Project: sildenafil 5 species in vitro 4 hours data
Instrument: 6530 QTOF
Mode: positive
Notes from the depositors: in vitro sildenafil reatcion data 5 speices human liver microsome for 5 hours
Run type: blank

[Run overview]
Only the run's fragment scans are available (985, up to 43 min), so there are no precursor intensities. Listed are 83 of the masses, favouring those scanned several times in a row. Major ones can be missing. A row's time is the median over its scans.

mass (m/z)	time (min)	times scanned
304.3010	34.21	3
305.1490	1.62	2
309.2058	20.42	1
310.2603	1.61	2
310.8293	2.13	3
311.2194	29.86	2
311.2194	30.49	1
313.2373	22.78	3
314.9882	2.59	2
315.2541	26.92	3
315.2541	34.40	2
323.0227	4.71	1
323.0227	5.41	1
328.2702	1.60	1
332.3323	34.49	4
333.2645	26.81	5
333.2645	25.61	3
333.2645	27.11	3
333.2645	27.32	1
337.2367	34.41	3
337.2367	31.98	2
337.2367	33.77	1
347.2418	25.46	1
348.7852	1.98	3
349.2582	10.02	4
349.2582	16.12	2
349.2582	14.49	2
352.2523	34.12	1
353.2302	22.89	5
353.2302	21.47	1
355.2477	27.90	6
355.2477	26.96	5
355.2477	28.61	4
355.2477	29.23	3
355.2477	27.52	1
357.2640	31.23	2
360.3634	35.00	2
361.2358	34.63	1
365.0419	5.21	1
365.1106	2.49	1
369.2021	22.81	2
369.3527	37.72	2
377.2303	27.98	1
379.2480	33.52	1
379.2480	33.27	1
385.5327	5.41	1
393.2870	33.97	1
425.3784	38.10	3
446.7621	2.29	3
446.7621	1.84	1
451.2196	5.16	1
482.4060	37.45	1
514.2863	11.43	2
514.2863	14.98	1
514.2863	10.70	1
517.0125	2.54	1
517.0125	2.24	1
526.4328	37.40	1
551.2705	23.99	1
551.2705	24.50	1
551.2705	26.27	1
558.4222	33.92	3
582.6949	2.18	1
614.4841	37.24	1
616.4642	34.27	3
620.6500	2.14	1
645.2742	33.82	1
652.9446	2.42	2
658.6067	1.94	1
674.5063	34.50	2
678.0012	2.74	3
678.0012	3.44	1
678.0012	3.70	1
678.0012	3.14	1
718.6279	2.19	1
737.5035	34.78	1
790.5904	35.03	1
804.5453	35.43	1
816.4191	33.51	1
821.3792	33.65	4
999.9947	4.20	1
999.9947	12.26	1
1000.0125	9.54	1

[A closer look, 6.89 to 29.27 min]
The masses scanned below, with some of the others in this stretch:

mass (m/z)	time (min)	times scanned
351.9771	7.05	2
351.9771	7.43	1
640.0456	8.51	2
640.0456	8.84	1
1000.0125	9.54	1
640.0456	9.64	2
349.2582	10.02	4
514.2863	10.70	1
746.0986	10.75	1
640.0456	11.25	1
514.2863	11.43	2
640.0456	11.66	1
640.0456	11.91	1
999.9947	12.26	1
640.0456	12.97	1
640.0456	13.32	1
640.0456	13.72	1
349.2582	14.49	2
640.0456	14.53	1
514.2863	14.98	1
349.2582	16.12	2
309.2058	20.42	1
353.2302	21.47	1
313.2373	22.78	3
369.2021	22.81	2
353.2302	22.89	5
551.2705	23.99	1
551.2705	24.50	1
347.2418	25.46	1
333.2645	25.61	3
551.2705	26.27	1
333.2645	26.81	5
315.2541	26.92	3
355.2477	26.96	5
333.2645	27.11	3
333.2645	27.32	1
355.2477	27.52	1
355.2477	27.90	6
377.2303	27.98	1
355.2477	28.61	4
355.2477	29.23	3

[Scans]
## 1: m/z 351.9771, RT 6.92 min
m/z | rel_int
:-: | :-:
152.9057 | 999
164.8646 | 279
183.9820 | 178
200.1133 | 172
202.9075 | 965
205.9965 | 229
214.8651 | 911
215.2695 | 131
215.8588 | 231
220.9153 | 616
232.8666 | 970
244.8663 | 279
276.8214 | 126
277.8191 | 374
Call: Likely inorganic or metal-containing ion.

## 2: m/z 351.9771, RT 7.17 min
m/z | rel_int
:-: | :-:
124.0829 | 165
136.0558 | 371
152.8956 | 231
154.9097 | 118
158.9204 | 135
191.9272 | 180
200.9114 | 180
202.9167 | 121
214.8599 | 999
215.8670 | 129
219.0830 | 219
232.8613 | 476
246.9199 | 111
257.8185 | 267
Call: Likely inorganic or metal-containing ion.

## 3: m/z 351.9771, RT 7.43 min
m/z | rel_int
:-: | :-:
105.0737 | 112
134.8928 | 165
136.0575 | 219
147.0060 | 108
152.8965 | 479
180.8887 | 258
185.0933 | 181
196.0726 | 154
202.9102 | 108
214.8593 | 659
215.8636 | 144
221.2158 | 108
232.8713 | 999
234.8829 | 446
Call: Likely inorganic or metal-containing ion.

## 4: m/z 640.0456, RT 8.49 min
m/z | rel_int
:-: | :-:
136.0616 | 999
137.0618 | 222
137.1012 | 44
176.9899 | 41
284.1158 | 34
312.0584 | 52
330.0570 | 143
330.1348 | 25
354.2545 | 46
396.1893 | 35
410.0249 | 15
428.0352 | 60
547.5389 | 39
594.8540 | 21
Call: Tentatively Nc1ncnc2c1ncn2C1OC(COP(=O)(O)OP(=O)(O)OCC(O)C(O)C(O)C=O)C(O)C1OP(=O)(O)O or a related isomer (C15H24N5O17P3, [M+H]+). Class: Purine nucleotides.
Chance of each structure for C15H24N5O17P3 [M+H]+: 0.06 Nc1ncnc2c1ncn2C1OC(COP(=O)(O)OP(=O)(O)OCC(O)C(O)C(O)C=O)C(O)C1OP(=O)(O)O; 0.05 Nc1ncnc2c1ncn2C1OC(COP(=O)(O)OP(=O)(O)OCC2OC(O)C(O)C2O)C(O)C1OP(=O)(O)O; 0.03 ADP-ribose 2'-phosphate, Nc1ncnc2c1ncn2C1OC(COP(=O)(O)OP(=O)(O)OC2OC(CO)C(O)C2O)C(O)C1OP(=O)(O)O; 0.86 something else

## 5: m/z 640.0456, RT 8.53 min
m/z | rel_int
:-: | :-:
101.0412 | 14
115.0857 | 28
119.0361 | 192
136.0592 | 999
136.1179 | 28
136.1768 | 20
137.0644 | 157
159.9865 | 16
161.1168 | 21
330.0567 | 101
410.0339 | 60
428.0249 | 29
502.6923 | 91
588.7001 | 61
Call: Tentatively Nc1ncnc2c1ncn2C1OC(COP(=O)(O)OP(=O)(O)OCC(O)C(O)C(O)C=O)C(O)C1OP(=O)(O)O or a related isomer (C15H24N5O17P3, [M+H]+). A better scan would help confirm this.
Fragment ions: m/z 119.0361 C5H3N4+
Chance of each structure for C15H24N5O17P3 [M+H]+: 0.12 Nc1ncnc2c1ncn2C1OC(COP(=O)(O)OP(=O)(O)OCC(O)C(O)C(O)C=O)C(O)C1OP(=O)(O)O; 0.04 Nc1ncnc2c1ncn2C1OC(COP(=O)(O)OP(=O)(O)OCC2OC(O)C(O)C2O)C(O)C1OP(=O)(O)O; 0.03 ADP-ribose 2'-phosphate, Nc1ncnc2c1ncn2C1OC(COP(=O)(O)OP(=O)(O)OC2OC(CO)C(O)C2O)C(O)C1OP(=O)(O)O; 0.81 something else

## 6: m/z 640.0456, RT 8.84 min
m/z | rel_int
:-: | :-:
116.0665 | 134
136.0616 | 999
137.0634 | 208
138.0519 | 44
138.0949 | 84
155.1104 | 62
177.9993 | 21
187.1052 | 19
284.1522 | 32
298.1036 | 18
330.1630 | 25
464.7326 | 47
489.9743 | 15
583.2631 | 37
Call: Tentatively Nc1ncnc2c1ncn2C1OC(COP(=O)(O)OP(=O)(O)OCC(O)C(O)C(O)C=O)C(O)C1OP(=O)(O)O or a related isomer (C15H24N5O17P3, [M+H]+). Class: Purine nucleotides. A better scan would help confirm this.
Chance of each structure for C15H24N5O17P3 [M+H]+: 0.11 Nc1ncnc2c1ncn2C1OC(COP(=O)(O)OP(=O)(O)OCC(O)C(O)C(O)C=O)C(O)C1OP(=O)(O)O; 0.04 Nc1ncnc2c1ncn2C1OC(COP(=O)(O)OP(=O)(O)OCC2OC(O)C(O)C2O)C(O)C1OP(=O)(O)O; 0.03 ADP-ribose 2'-phosphate, Nc1ncnc2c1ncn2C1OC(COP(=O)(O)OP(=O)(O)OC2OC(CO)C(O)C2O)C(O)C1OP(=O)(O)O; 0.82 something else

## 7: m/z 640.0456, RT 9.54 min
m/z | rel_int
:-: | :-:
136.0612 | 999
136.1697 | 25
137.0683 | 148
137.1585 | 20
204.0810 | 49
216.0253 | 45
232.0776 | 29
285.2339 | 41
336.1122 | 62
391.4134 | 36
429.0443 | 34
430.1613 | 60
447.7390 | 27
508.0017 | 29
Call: Likely formula C15H24N5O17P3 ([M+H]+, ion C15H25N5O17P3+).
Fragment ions: m/z 136.0612 C4H10NO4+; m/z 216.0253 C6H6N3O6+; m/z 336.1122 C15H19N3O4P+
Chance of each structure for C15H24N5O17P3 [M+H]+: 0.18 Nc1ncnc2c1ncn2C1OC(COP(=O)(O)OP(=O)(O)OCC(O)C(O)C(O)C=O)C(O)C1OP(=O)(O)O; 0.09 ADP-ribose 1''-phosphate, Nc1ncnc2c1ncn2C1OC(COP(=O)(O)OP(=O)(O)OCC2OC(OP(=O)(O)O)C(O)C2O)C(O)C1O; 0.05 Nc1ncnc2c1ncn2C1OC(COP(=O)(OCC(O)C(O)C(C=O)OP(=O)(O)O)OP(=O)(O)O)C(O)C1O; 0.05 ADP-ribose 2'-phosphate, Nc1ncnc2c1ncn2C1OC(COP(=O)(O)OP(=O)(O)OC2OC(CO)C(O)C2O)C(O)C1OP(=O)(O)O; 0.05 Nc1ncnc2c1ncn2C1OC(COP(=O)(OCC(O)C(O)C(O)C=O)OP(=O)(O)O)C(O)C1OP(=O)(O)O; 0.58 something else

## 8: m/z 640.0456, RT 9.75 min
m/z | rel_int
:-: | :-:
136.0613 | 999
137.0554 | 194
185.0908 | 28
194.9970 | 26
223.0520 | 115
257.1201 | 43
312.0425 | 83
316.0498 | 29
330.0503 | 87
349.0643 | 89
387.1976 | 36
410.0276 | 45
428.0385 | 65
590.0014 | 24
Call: Likely formula C15H24N5O17P3 ([M+H]+, ion C15H25N5O17P3+).
Fragment ions: m/z 137.0554 C3H9N2O4+; m/z 330.0503 C11H13N3O7P+; m/z 349.0643 C10H13N4O10+; m/z 410.0276 C10H14N5O9P2+; m/z 428.0385 C10H16N5O10P2+

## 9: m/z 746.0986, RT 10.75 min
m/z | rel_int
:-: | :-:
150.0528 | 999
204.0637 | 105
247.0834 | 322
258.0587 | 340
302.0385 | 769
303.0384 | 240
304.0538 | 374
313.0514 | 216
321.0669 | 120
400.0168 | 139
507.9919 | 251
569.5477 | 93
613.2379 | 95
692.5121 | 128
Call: Tentative composition C21H31N7O17P3+.

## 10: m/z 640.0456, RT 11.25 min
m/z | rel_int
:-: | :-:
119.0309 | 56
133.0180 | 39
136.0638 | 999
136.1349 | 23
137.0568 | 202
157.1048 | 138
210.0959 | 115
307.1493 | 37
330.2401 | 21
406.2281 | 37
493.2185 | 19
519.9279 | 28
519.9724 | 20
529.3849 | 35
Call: Tentative composition C15H25N5O17P3+.
Fragment ions: m/z 137.0568 C3H9N2O4+
Chance of each structure for C15H24N5O17P3 [M+H]+: 0.13 ADP-ribose 1''-phosphate, Nc1ncnc2c1ncn2C1OC(COP(=O)(O)OP(=O)(O)OCC2OC(OP(=O)(O)O)C(O)C2O)C(O)C1O; 0.05 ADP-ribose 2'-phosphate, Nc1ncnc2c1ncn2C1OC(COP(=O)(O)OP(=O)(O)OC2OC(CO)C(O)C2O)C(O)C1OP(=O)(O)O; 0.03 Nc1ncnc2c1ncn2C1OC(COP(=O)(O)OP(=O)(O)OCC2OC(O)C(O)C2O)C(O)C1OP(=O)(O)O; 0.79 something else

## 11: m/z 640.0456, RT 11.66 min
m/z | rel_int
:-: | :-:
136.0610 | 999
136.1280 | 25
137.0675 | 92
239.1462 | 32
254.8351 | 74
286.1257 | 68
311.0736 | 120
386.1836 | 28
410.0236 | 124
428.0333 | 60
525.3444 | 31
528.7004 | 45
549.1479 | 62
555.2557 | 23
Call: Tentatively Nc1ncnc2c1ncn2C1OC(COP(=O)(O)OP(=O)(O)OCC(O)C(O)C(O)C=O)C(O)C1OP(=O)(O)O or a related isomer (C15H24N5O17P3, [M+H]+).
Fragment ions: m/z 136.0610 C4H10NO4+; m/z 286.1257 C8H20N3O8+; m/z 311.0736 C9H15N2O10+
Chance of each structure for C15H24N5O17P3 [M+H]+: 0.06 Nc1ncnc2c1ncn2C1OC(COP(=O)(O)OP(=O)(O)OCC(O)C(O)C(O)C=O)C(O)C1OP(=O)(O)O; 0.05 Nc1ncnc2c1ncn2C1OC(COP(=O)(O)OP(=O)(O)OCC2OC(O)C(O)C2O)C(O)C1OP(=O)(O)O; 0.03 ADP-ribose 2'-phosphate, Nc1ncnc2c1ncn2C1OC(COP(=O)(O)OP(=O)(O)OC2OC(CO)C(O)C2O)C(O)C1OP(=O)(O)O; 0.86 something else

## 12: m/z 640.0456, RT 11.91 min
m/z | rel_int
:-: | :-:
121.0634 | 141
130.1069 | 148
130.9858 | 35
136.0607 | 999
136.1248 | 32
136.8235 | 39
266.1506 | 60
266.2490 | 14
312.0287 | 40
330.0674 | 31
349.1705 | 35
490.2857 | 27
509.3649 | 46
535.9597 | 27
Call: Tentatively Nc1ncnc2c1ncn2C1OC(COP(=O)(O)OP(=O)(O)OCC(O)C(O)C(O)C=O)C(O)C1OP(=O)(O)O or a related isomer (C15H24N5O17P3, [M+H]+). A better scan would help confirm this.
Fragment ions: m/z 136.0607 C4H10NO4+; m/z 266.1506 C13H20N3O3+
Chance of each structure for C15H24N5O17P3 [M+H]+: 0.11 Nc1ncnc2c1ncn2C1OC(COP(=O)(O)OP(=O)(O)OCC(O)C(O)C(O)C=O)C(O)C1OP(=O)(O)O; 0.04 Nc1ncnc2c1ncn2C1OC(COP(=O)(O)OP(=O)(O)OCC2OC(O)C(O)C2O)C(O)C1OP(=O)(O)O; 0.03 ADP-ribose 2'-phosphate, Nc1ncnc2c1ncn2C1OC(COP(=O)(O)OP(=O)(O)OC2OC(CO)C(O)C2O)C(O)C1OP(=O)(O)O; 0.82 something else

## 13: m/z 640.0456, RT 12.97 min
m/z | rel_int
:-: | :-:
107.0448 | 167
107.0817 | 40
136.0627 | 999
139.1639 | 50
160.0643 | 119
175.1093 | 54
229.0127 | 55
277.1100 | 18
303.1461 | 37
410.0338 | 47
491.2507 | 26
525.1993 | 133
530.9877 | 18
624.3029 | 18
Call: Tentative composition C15H25N5O17P3+.
Fragment ions: m/z 107.0448 C2H7N2O3+; m/z 136.0627 C5H6N5+; m/z 175.1093 C7H15N2O3+; m/z 229.0127 C6H6N4O4P+
Chance of each structure for C15H24N5O17P3 [M+H]+: 0.07 ADP-ribose 1''-phosphate, Nc1ncnc2c1ncn2C1OC(COP(=O)(O)OP(=O)(O)OCC2OC(OP(=O)(O)O)C(O)C2O)C(O)C1O; 0.04 ADP-ribose 2'-phosphate, Nc1ncnc2c1ncn2C1OC(COP(=O)(O)OP(=O)(O)OC2OC(CO)C(O)C2O)C(O)C1OP(=O)(O)O; 0.03 Nc1ncnc2c1ncn2C1OC(COP(=O)(O)OP(=O)(O)OCC2OC(O)C(O)C2O)C(O)C1OP(=O)(O)O; 0.86 something else

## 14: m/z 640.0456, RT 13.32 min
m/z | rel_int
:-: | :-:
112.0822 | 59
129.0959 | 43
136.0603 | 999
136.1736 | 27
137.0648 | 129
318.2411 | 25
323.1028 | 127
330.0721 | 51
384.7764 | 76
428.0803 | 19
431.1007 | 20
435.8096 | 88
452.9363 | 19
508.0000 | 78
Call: Tentative composition C15H25N5O17P3+. Class: Purine nucleotides.
Fragment ions: m/z 136.0603 C4H10NO4+
Chance of each structure for C15H24N5O17P3 [M+H]+: 0.12 ADP-ribose 1''-phosphate, Nc1ncnc2c1ncn2C1OC(COP(=O)(O)OP(=O)(O)OCC2OC(OP(=O)(O)O)C(O)C2O)C(O)C1O; 0.09 ADP-ribose 2'-phosphate, Nc1ncnc2c1ncn2C1OC(COP(=O)(O)OP(=O)(O)OC2OC(CO)C(O)C2O)C(O)C1OP(=O)(O)O; 0.04 Nc1ncnc2c1ncn2C1OC(COP(=O)(O)OP(=O)(O)OCC2OC(O)C(O)C2O)C(O)C1OP(=O)(O)O; 0.03 Nc1ncnc2c1ncn2C1OC(COP(=O)(OC2(O)CC(O)C(CO)O2)OP(=O)(O)OP(=O)(O)O)C(O)C1O; 0.03 Nc1ncnc2c1ncn2C1OC(COP(=O)(O)OP(=O)(O)OCC(O)C(O)C(O)C=O)C(O)C1OP(=O)(O)O; 0.69 something else

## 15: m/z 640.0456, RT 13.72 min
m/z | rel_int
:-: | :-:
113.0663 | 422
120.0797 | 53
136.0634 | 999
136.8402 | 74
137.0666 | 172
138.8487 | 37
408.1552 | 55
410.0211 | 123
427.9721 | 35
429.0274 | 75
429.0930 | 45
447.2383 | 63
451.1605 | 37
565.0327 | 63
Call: Tentative composition C15H25N5O17P3+.
Fragment ions: m/z 410.0211 C6H13N5O14P+; m/z 429.0930 C13H22N2O12P+
Chance of each structure for C15H24N5O17P3 [M+H]+: 0.13 ADP-ribose 1''-phosphate, Nc1ncnc2c1ncn2C1OC(COP(=O)(O)OP(=O)(O)OCC2OC(OP(=O)(O)O)C(O)C2O)C(O)C1O; 0.09 ADP-ribose 2'-phosphate, Nc1ncnc2c1ncn2C1OC(COP(=O)(O)OP(=O)(O)OC2OC(CO)C(O)C2O)C(O)C1OP(=O)(O)O; 0.04 Nc1ncnc2c1ncn2C1OC(COP(=O)(O)OP(=O)(O)OCC2OC(O)C(O)C2O)C(O)C1OP(=O)(O)O; 0.74 something else

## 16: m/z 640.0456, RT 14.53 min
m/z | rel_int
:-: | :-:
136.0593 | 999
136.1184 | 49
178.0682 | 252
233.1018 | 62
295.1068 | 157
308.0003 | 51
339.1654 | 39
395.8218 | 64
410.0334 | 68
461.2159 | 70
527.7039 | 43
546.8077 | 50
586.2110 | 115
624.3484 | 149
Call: Tentative composition C15H25N5O17P3+.
Fragment ions: m/z 233.1018 C4H18N4O5P+; m/z 295.1068 C10H20N2O6P+
Chance of each structure for C15H24N5O17P3 [M+H]+: 0.06 ADP-ribose 1''-phosphate, Nc1ncnc2c1ncn2C1OC(COP(=O)(O)OP(=O)(O)OCC2OC(OP(=O)(O)O)C(O)C2O)C(O)C1O; 0.04 ADP-ribose 2'-phosphate, Nc1ncnc2c1ncn2C1OC(COP(=O)(O)OP(=O)(O)OC2OC(CO)C(O)C2O)C(O)C1OP(=O)(O)O; 0.90 something else

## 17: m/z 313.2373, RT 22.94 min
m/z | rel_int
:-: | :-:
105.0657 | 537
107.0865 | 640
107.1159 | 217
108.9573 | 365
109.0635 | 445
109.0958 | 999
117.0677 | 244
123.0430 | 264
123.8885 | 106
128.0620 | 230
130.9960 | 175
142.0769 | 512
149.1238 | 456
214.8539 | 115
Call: Tentative composition C18H33O4+. A better scan would help confirm this. Some main peaks are unassigned, so the spectrum may be mixed.

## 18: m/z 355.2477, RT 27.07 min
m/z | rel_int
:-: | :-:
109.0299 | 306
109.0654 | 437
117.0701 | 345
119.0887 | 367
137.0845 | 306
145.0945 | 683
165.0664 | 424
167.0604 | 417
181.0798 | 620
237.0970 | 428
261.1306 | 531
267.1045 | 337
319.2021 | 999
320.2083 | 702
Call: Tentative composition C20H35O5+. Some main peaks are unassigned, so the spectrum may be mixed.

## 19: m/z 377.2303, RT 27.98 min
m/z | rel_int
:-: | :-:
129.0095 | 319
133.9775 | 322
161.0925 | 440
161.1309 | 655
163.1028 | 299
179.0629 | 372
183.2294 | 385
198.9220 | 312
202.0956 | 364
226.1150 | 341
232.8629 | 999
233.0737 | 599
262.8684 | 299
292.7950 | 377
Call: Composition C20H34NaO5+; not identified further. This ion alone may not settle the call. Some main peaks are unassigned, so the spectrum may be mixed.

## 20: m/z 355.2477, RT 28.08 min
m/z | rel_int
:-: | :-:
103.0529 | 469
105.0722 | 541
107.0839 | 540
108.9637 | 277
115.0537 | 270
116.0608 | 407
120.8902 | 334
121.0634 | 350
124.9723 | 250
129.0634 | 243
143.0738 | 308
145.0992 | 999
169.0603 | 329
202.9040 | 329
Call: Composition C20H35O5+; not identified further. A better scan would help confirm this. Some main peaks are unassigned, so the spectrum may be mixed.

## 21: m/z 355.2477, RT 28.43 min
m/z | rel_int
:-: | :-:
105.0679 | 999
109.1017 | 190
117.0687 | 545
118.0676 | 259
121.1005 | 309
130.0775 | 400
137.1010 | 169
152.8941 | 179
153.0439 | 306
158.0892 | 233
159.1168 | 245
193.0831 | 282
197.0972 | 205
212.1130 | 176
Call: Composition C20H35O5+; not identified further. A better scan would help confirm this. Some main peaks are unassigned, so the spectrum may be mixed.

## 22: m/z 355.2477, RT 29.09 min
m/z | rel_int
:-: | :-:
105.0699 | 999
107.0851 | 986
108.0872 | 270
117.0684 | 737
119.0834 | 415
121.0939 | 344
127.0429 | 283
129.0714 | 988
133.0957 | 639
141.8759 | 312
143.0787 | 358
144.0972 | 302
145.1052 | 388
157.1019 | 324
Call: Composition C20H35O5+; not identified further. Some main peaks are unassigned, so the spectrum may be mixed.

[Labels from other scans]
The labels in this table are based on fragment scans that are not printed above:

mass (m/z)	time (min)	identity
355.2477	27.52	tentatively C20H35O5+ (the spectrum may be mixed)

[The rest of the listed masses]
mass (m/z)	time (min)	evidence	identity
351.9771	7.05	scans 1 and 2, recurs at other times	probably an inorganic or metal-containing ion (perhaps background, or a peak's tail)
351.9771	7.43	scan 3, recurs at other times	probably an inorganic or metal-containing ion (perhaps background, or a peak's tail)
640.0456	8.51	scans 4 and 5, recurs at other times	tentatively Nc1ncnc2c1ncn2C1OC(COP(=O)(O)OP(=O)(O)OCC(O)C(O)C(O)C=O)C(O)C1OP(=O)(O)O or an isomer, C15H24N5O17P3 [M+H]+ (perhaps background, or a peak's tail)
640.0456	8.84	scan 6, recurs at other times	tentatively Nc1ncnc2c1ncn2C1OC(COP(=O)(O)OP(=O)(O)OCC(O)C(O)C(O)C=O)C(O)C1OP(=O)(O)O or an isomer, C15H24N5O17P3 [M+H]+ (perhaps background, or a peak's tail)
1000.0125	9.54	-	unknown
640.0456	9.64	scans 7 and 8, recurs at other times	probably C15H24N5O17P3 [M+H]+ (perhaps background, or a peak's tail)
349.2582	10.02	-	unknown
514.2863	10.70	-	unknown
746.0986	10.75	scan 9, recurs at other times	tentatively C21H31N7O17P3+ (perhaps background, or a peak's tail)
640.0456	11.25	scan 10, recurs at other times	tentatively C15H25N5O17P3+ (perhaps background, or a peak's tail)
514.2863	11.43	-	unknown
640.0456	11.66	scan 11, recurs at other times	tentatively Nc1ncnc2c1ncn2C1OC(COP(=O)(O)OP(=O)(O)OCC(O)C(O)C(O)C=O)C(O)C1OP(=O)(O)O or an isomer, C15H24N5O17P3 [M+H]+ (perhaps background, or a peak's tail)
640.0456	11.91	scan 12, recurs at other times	tentatively Nc1ncnc2c1ncn2C1OC(COP(=O)(O)OP(=O)(O)OCC(O)C(O)C(O)C=O)C(O)C1OP(=O)(O)O or an isomer, C15H24N5O17P3 [M+H]+ (perhaps background, or a peak's tail)
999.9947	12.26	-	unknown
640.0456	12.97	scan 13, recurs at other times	tentatively C15H25N5O17P3+ (perhaps background, or a peak's tail)
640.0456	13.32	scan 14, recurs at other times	tentatively C15H25N5O17P3+ (perhaps background, or a peak's tail)
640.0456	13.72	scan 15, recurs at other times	tentatively C15H25N5O17P3+ (perhaps background, or a peak's tail)
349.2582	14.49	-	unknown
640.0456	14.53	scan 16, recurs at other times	tentatively C15H25N5O17P3+ (perhaps background, or a peak's tail)
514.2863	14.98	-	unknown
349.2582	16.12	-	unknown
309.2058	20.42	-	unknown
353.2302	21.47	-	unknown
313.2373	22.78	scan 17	tentatively C18H33O4+ (the spectrum may be mixed)
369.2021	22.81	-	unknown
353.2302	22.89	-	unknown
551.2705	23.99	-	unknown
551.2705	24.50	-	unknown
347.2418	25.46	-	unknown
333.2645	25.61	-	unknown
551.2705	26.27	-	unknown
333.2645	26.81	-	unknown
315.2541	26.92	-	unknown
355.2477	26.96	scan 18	tentatively C20H35O5+ (the spectrum may be mixed)
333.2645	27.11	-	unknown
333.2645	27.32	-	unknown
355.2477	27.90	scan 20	probably C20H35O5+ (the spectrum may be mixed)
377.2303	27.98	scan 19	probably C20H34NaO5+ (the spectrum may be mixed)
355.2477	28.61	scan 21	probably C20H35O5+ (the spectrum may be mixed)
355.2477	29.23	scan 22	probably C20H35O5+ (the spectrum may be mixed)